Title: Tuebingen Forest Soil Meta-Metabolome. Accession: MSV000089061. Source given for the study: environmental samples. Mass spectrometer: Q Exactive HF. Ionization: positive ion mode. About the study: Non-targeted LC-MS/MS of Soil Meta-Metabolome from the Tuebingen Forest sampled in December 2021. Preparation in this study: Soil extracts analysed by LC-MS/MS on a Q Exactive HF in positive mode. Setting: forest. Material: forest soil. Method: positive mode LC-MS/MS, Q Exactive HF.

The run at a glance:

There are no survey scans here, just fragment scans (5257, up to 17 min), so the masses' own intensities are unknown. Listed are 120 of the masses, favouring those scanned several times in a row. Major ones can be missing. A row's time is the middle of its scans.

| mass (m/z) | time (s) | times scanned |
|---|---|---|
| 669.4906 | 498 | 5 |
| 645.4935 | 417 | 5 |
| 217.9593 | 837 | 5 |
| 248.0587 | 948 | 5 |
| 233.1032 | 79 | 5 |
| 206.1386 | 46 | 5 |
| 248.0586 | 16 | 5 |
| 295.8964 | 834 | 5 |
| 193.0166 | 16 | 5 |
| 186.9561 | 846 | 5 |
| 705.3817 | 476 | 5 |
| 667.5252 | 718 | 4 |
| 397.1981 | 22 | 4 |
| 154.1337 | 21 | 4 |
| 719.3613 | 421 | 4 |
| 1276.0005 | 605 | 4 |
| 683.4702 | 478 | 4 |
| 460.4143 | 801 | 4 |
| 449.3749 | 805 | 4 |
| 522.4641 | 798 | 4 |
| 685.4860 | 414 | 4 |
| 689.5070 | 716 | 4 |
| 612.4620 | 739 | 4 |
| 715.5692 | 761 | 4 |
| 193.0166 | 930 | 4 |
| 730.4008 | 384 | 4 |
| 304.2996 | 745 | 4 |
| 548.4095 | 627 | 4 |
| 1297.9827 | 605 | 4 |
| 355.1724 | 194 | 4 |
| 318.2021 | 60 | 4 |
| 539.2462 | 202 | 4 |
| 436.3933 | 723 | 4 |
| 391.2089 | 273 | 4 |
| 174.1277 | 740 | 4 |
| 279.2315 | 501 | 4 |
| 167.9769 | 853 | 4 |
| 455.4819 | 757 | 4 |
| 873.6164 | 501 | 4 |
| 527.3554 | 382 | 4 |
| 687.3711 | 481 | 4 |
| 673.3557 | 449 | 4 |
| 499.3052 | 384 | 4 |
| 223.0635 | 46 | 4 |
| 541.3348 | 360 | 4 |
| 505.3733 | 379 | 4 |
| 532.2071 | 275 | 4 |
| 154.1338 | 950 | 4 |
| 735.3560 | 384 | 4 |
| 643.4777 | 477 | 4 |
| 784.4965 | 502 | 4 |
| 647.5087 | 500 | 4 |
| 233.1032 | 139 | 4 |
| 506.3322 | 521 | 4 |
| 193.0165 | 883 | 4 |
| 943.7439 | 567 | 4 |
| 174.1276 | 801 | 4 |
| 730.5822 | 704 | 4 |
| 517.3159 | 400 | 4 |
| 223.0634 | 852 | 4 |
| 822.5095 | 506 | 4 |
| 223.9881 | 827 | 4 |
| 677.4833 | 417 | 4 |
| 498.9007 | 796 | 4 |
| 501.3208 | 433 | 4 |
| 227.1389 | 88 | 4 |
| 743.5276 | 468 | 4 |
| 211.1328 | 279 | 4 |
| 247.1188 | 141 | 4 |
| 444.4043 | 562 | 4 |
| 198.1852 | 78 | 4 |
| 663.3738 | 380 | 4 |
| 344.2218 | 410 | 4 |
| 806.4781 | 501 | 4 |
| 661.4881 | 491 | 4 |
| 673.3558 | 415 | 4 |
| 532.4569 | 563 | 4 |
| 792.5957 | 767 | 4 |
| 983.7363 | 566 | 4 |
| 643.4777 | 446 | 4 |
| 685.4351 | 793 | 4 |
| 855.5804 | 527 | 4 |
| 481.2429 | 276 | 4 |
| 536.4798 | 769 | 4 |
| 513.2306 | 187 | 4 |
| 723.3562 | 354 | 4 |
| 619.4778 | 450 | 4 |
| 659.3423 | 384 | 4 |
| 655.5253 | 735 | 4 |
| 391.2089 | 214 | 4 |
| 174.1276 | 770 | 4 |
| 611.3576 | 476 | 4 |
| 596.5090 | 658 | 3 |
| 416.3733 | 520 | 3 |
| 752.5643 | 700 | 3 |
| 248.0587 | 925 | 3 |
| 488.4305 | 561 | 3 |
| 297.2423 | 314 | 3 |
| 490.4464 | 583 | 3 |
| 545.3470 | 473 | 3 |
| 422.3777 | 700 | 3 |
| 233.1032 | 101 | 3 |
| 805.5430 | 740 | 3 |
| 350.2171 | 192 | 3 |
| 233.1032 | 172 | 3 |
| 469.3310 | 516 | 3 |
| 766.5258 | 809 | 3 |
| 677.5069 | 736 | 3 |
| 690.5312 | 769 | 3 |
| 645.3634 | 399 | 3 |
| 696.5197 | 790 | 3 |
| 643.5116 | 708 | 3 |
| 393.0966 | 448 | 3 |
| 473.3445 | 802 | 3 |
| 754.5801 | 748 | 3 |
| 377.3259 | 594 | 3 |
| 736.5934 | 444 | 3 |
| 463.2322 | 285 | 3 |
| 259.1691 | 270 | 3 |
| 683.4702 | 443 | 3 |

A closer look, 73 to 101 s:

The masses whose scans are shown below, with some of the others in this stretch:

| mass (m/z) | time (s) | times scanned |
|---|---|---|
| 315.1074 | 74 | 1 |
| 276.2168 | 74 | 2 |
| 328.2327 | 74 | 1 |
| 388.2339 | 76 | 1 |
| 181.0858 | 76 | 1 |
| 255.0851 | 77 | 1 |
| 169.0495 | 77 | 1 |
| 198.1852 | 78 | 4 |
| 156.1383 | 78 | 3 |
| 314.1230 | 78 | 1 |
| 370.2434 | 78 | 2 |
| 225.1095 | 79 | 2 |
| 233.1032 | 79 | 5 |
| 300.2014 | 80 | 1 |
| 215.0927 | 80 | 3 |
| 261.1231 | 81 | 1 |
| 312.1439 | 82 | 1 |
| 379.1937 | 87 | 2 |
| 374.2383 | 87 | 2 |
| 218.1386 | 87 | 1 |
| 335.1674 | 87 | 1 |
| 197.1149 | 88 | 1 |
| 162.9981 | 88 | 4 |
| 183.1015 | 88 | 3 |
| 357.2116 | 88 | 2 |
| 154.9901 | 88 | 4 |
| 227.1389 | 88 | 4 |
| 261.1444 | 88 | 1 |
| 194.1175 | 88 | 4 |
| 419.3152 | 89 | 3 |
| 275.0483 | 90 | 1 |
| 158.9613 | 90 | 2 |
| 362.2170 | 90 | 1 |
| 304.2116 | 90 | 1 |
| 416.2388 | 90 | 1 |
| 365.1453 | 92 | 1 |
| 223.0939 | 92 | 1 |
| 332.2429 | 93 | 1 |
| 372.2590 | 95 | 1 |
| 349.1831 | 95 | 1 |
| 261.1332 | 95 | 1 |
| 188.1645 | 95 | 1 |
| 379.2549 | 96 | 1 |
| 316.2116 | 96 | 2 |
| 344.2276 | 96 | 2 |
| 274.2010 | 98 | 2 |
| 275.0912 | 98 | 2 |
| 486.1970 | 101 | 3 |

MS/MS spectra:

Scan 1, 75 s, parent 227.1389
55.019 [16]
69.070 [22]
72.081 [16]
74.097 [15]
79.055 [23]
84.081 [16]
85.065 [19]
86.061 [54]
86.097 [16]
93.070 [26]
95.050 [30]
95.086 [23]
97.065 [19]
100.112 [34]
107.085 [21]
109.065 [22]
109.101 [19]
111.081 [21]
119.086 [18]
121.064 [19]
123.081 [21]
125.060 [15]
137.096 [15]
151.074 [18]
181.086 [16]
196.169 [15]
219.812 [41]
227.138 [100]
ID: Likely formula C11H18N2O3 ([M+H]+, ion C11H19N2O3+). Likely class: Carboxylic acids and derivatives. A better scan would help confirm this.
Candidates for C11H18N2O3 [M+H]+, with the chance of each:
CC(C)CC1NC(=O)C2C(O)CCN2C1=O, p=9%
cyclo(L-Leu-L-4-Hyp), CC(C)CC1NC(=O)C2CC(O)CN2C1=O, p=3%
CC(C)CC1N=C(O)C2CCC(O)N2C1=O, p=3%
other, p=85%

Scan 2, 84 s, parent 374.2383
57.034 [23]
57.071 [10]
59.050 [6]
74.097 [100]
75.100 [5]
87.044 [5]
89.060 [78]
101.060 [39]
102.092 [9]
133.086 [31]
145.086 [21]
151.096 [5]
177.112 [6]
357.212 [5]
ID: Peaks explained: 101.060 C5H9O2+, 89.060 C4H9O2+. The ion is C15H36NO9+. Likely class: Glycerolipids.

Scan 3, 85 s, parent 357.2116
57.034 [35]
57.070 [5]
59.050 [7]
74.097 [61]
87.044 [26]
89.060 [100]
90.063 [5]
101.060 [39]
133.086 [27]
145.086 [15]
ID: Fragment formulas: 101.060 C5H9O2+, 89.060 C4H9O2+. Likely formula C15H32O9 ([M+H]+, ion C15H33O9+). Likely class: Glycerolipids.
Candidates for C15H32O9 [M+H]+, with the chance of each:
1,3-bis[2-[2-(2-hydroxyethoxy)ethoxy]ethoxy]propan-2-ol, OCCOCCOCCOCC(O)COCCOCCOCCO, p=16%
other, p=84%

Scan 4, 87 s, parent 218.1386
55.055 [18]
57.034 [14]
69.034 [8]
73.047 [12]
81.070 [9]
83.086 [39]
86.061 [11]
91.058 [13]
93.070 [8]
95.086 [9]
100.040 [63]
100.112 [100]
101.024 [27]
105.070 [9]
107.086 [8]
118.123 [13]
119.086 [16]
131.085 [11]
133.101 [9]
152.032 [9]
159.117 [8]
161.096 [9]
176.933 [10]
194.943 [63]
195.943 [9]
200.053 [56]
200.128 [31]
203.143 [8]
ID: Peaks explained: 100.112 C6H14N+, 100.040 C4H6NO2+. The ion is C10H20NO4+.

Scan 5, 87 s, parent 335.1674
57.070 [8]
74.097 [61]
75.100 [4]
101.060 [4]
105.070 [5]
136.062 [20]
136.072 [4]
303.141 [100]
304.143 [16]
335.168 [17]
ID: Precursor loses CH4O to 303.141.

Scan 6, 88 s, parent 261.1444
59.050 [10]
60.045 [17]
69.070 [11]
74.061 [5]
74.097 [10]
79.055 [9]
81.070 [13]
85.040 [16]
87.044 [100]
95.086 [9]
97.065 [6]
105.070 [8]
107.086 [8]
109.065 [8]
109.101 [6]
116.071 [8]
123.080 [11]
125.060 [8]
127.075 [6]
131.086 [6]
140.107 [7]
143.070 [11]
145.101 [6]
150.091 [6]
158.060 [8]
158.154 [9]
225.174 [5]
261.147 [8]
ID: Best ion formula, uncertain: C11H21N2O5+. This spectrum alone may not be enough to confirm it.

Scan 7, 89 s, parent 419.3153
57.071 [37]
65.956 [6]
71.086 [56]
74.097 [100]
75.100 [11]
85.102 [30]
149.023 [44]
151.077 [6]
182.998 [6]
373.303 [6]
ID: The ion is C26H43O4+. Likely class: Benzene and substituted derivatives.

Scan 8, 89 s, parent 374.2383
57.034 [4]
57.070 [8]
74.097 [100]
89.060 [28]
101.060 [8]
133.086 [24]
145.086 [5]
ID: Elutes with scan 3, and the two masses fit one molecule, C15H32O9, as [M+H]+ there and [M+NH4]+ here. The ion is then C15H36NO9+.

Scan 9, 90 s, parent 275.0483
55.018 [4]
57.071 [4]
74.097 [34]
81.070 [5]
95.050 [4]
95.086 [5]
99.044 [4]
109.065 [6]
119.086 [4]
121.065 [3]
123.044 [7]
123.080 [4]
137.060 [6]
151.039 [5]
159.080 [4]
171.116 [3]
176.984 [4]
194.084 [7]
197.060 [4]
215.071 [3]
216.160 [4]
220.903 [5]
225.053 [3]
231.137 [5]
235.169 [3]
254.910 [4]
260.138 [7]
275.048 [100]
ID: Low-mass fragments fit 159.080 C11H11O+, 123.044 C7H7O2+, 109.065 C7H9O+, 95.050 C6H7O+, 55.018 C3H3O+.

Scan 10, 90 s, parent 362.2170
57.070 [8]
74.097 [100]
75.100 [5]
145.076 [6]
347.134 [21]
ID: Best ion formula, uncertain: C17H32NO7+. This ion alone may not settle the call.

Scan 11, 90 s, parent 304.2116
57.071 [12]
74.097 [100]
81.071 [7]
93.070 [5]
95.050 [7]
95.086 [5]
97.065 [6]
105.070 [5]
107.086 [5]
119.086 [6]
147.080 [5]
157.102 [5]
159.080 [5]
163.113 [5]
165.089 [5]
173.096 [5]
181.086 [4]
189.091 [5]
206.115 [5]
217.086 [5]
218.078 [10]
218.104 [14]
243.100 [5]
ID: Assigned ions: 74.097 C4H12N+, 57.071 C4H9+. Best ion formula, uncertain: C15H30NO5+.

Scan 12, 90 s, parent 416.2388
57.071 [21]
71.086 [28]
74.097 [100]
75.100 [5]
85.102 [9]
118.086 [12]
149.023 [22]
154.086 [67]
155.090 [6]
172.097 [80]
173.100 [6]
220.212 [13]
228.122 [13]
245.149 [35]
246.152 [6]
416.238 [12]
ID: Candidate ion formulas, none certain: C19H34N3O7+ 0.58. If right, neutral C19H33N3O7, [M+H]+. If C19H34N3O7+: fragments: 245.149 C11H21N2O4+, 172.097 C8H14NO3+, 154.086 C8H12NO2+, 149.023 C8H5O3+, 74.097 C4H12N+, 71.086 C5H11+.

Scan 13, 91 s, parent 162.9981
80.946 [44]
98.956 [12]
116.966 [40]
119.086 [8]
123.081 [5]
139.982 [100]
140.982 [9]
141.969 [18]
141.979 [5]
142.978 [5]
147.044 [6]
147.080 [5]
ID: Likely inorganic or metal-containing ion.

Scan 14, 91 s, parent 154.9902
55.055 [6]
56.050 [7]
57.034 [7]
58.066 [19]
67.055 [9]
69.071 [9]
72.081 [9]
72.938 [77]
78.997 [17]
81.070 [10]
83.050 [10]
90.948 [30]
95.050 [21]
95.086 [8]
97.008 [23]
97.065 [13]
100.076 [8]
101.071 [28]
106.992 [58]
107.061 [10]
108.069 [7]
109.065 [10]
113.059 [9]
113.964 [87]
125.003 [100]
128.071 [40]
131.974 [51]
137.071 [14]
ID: Probably not a sample metabolite as such: iron adduct ion, FeC4H7N2O+.

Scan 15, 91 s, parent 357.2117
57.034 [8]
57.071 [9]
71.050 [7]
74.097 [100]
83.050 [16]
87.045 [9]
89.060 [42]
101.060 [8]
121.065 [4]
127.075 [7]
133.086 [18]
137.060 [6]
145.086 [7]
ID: The ion is C15H33O9+. A better scan would help confirm this. Much of the strong signal is not assigned to this ion.

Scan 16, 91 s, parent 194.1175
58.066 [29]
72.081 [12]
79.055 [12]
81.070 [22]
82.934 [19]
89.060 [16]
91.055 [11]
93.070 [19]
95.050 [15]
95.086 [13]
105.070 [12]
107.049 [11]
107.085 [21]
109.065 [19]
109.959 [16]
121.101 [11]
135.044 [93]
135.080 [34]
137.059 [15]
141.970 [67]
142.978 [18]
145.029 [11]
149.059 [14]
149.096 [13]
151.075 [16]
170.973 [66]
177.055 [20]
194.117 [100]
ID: Precursor loses CH3NO to 149.096, C2H7N to 149.059, C3H9N to 135.044. Assigned product ions: 135.080 C9H11O+, 135.044 C8H7O2+. Likely formula C11H15NO2 ([M+H]+, ion C11H16NO2+).

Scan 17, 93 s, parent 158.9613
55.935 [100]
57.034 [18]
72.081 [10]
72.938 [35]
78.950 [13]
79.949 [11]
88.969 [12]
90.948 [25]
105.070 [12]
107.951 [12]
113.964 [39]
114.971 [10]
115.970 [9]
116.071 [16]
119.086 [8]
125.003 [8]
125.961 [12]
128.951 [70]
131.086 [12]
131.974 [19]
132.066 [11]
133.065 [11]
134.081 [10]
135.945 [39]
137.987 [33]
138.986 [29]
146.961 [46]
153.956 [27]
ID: Likely salt cluster ion.

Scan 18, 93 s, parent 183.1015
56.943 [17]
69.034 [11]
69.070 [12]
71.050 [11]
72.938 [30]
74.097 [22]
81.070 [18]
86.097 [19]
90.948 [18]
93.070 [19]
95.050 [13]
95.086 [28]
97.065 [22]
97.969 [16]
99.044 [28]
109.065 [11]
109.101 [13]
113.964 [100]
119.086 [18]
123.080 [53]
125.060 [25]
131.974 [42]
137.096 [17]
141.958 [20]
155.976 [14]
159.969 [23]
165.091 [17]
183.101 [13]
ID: Precursor loses H2O to 165.091, CH2O2 to 137.096, C2H4O2 to 123.080, CH2O2 + H2O to 119.086. Low-mass fragments fit 125.060 C7H9O2+, 123.080 C8H11O+, 99.044 C5H7O2+, 97.065 C6H9O+, 95.086 C7H11+.

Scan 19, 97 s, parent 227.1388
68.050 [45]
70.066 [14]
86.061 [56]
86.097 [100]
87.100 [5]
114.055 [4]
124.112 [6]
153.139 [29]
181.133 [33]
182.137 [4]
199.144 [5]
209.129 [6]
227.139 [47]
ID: Likely formula C11H18N2O3 ([M+H]+, ion C11H19N2O3+). Likely class: Carboxylic acids and derivatives.
Candidates for C11H18N2O3 [M+H]+, with the chance of each:
CC(C)CC1NC(=O)C2C(O)CCN2C1=O, p=27%
cyclo(L-Leu-L-4-Hyp), CC(C)CC1NC(=O)C2CC(O)CN2C1=O, p=12%
cyclo(2-Hydroxy-Pro-Leu), CC(C)CC1NC(=O)C2(O)CCCN2C1=O, p=9%
CCC(C)C1NC(=O)C2C(O)CCN2C1=O, p=6%
CC(C)CC1N=C(O)C2CCC(O)N2C1=O, p=6%
other, p=40%

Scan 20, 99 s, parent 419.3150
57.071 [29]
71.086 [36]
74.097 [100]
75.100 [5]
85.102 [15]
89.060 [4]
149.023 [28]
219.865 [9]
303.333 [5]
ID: Likely formula C26H42O4 ([M+H]+, ion C26H43O4+). Likely class: Benzene and substituted derivatives.

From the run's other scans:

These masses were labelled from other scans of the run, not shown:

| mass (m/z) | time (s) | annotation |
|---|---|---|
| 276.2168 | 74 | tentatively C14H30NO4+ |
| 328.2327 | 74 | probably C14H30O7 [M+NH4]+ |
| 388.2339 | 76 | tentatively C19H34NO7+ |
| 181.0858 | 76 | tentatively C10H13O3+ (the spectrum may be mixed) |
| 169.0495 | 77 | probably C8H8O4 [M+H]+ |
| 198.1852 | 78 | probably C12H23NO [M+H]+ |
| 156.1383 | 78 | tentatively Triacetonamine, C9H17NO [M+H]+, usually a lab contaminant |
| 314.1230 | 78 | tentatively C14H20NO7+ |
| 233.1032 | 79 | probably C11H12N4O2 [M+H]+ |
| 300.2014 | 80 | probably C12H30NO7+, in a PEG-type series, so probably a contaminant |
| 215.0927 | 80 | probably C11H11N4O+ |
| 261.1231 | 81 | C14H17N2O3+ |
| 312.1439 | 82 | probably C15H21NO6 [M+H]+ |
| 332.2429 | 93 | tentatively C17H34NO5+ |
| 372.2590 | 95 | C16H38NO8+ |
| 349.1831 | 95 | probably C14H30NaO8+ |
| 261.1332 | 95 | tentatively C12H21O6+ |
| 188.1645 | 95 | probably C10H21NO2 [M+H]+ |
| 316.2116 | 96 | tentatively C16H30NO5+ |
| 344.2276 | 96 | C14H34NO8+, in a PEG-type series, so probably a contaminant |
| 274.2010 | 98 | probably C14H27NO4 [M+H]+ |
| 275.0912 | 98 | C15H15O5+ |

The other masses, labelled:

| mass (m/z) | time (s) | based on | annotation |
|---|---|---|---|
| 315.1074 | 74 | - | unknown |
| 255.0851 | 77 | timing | probably [M+Na]+ of the molecule that gives 233.1032 (C11H12N4O2) |
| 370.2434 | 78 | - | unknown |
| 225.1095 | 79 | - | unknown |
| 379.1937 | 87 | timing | probably [M+Na]+ of the molecule that gives 357.2116 (C15H32O9) |
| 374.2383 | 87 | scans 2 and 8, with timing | probably [M+NH4]+ of the molecule that gives 357.2116 (C15H32O9) |
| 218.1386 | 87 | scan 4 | C10H20NO4+ |
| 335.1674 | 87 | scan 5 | unknown |
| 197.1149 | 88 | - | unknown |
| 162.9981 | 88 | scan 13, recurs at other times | probably an inorganic or metal-containing ion (perhaps background, or a peak's tail) |
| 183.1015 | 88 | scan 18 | unknown |
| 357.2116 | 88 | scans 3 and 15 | probably C15H32O9 [M+H]+ |
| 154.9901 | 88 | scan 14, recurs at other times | probably an iron adduct ion (perhaps background, or a peak's tail) |
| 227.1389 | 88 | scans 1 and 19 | probably C11H18N2O3 [M+H]+ |
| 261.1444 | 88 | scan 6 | tentatively C11H21N2O5+ |
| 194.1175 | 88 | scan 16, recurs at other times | probably C11H15NO2 [M+H]+ (perhaps background, or a peak's tail) |
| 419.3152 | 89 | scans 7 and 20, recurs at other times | probably C26H42O4 [M+H]+ (perhaps background, or a peak's tail) |
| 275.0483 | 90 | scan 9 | unknown |
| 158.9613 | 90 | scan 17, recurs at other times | probably a salt cluster ion (perhaps background, or a peak's tail) |
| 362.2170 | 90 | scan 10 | tentatively C17H32NO7+ |
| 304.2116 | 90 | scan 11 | tentatively C15H30NO5+ |
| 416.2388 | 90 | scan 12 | unknown |
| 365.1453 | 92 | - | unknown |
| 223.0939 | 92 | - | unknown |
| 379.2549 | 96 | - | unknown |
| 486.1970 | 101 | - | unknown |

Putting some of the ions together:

- At 79 s, 2 masses probably come from one molecule, C11H12N4O2: 233.1032 [M+H]+ and 255.0851 [M+Na]+.
- At 88 s, 3 masses probably come from one molecule, C15H32O9: 357.2116 [M+H]+, 379.1937 [M+Na]+ and 374.2383 [M+NH4]+.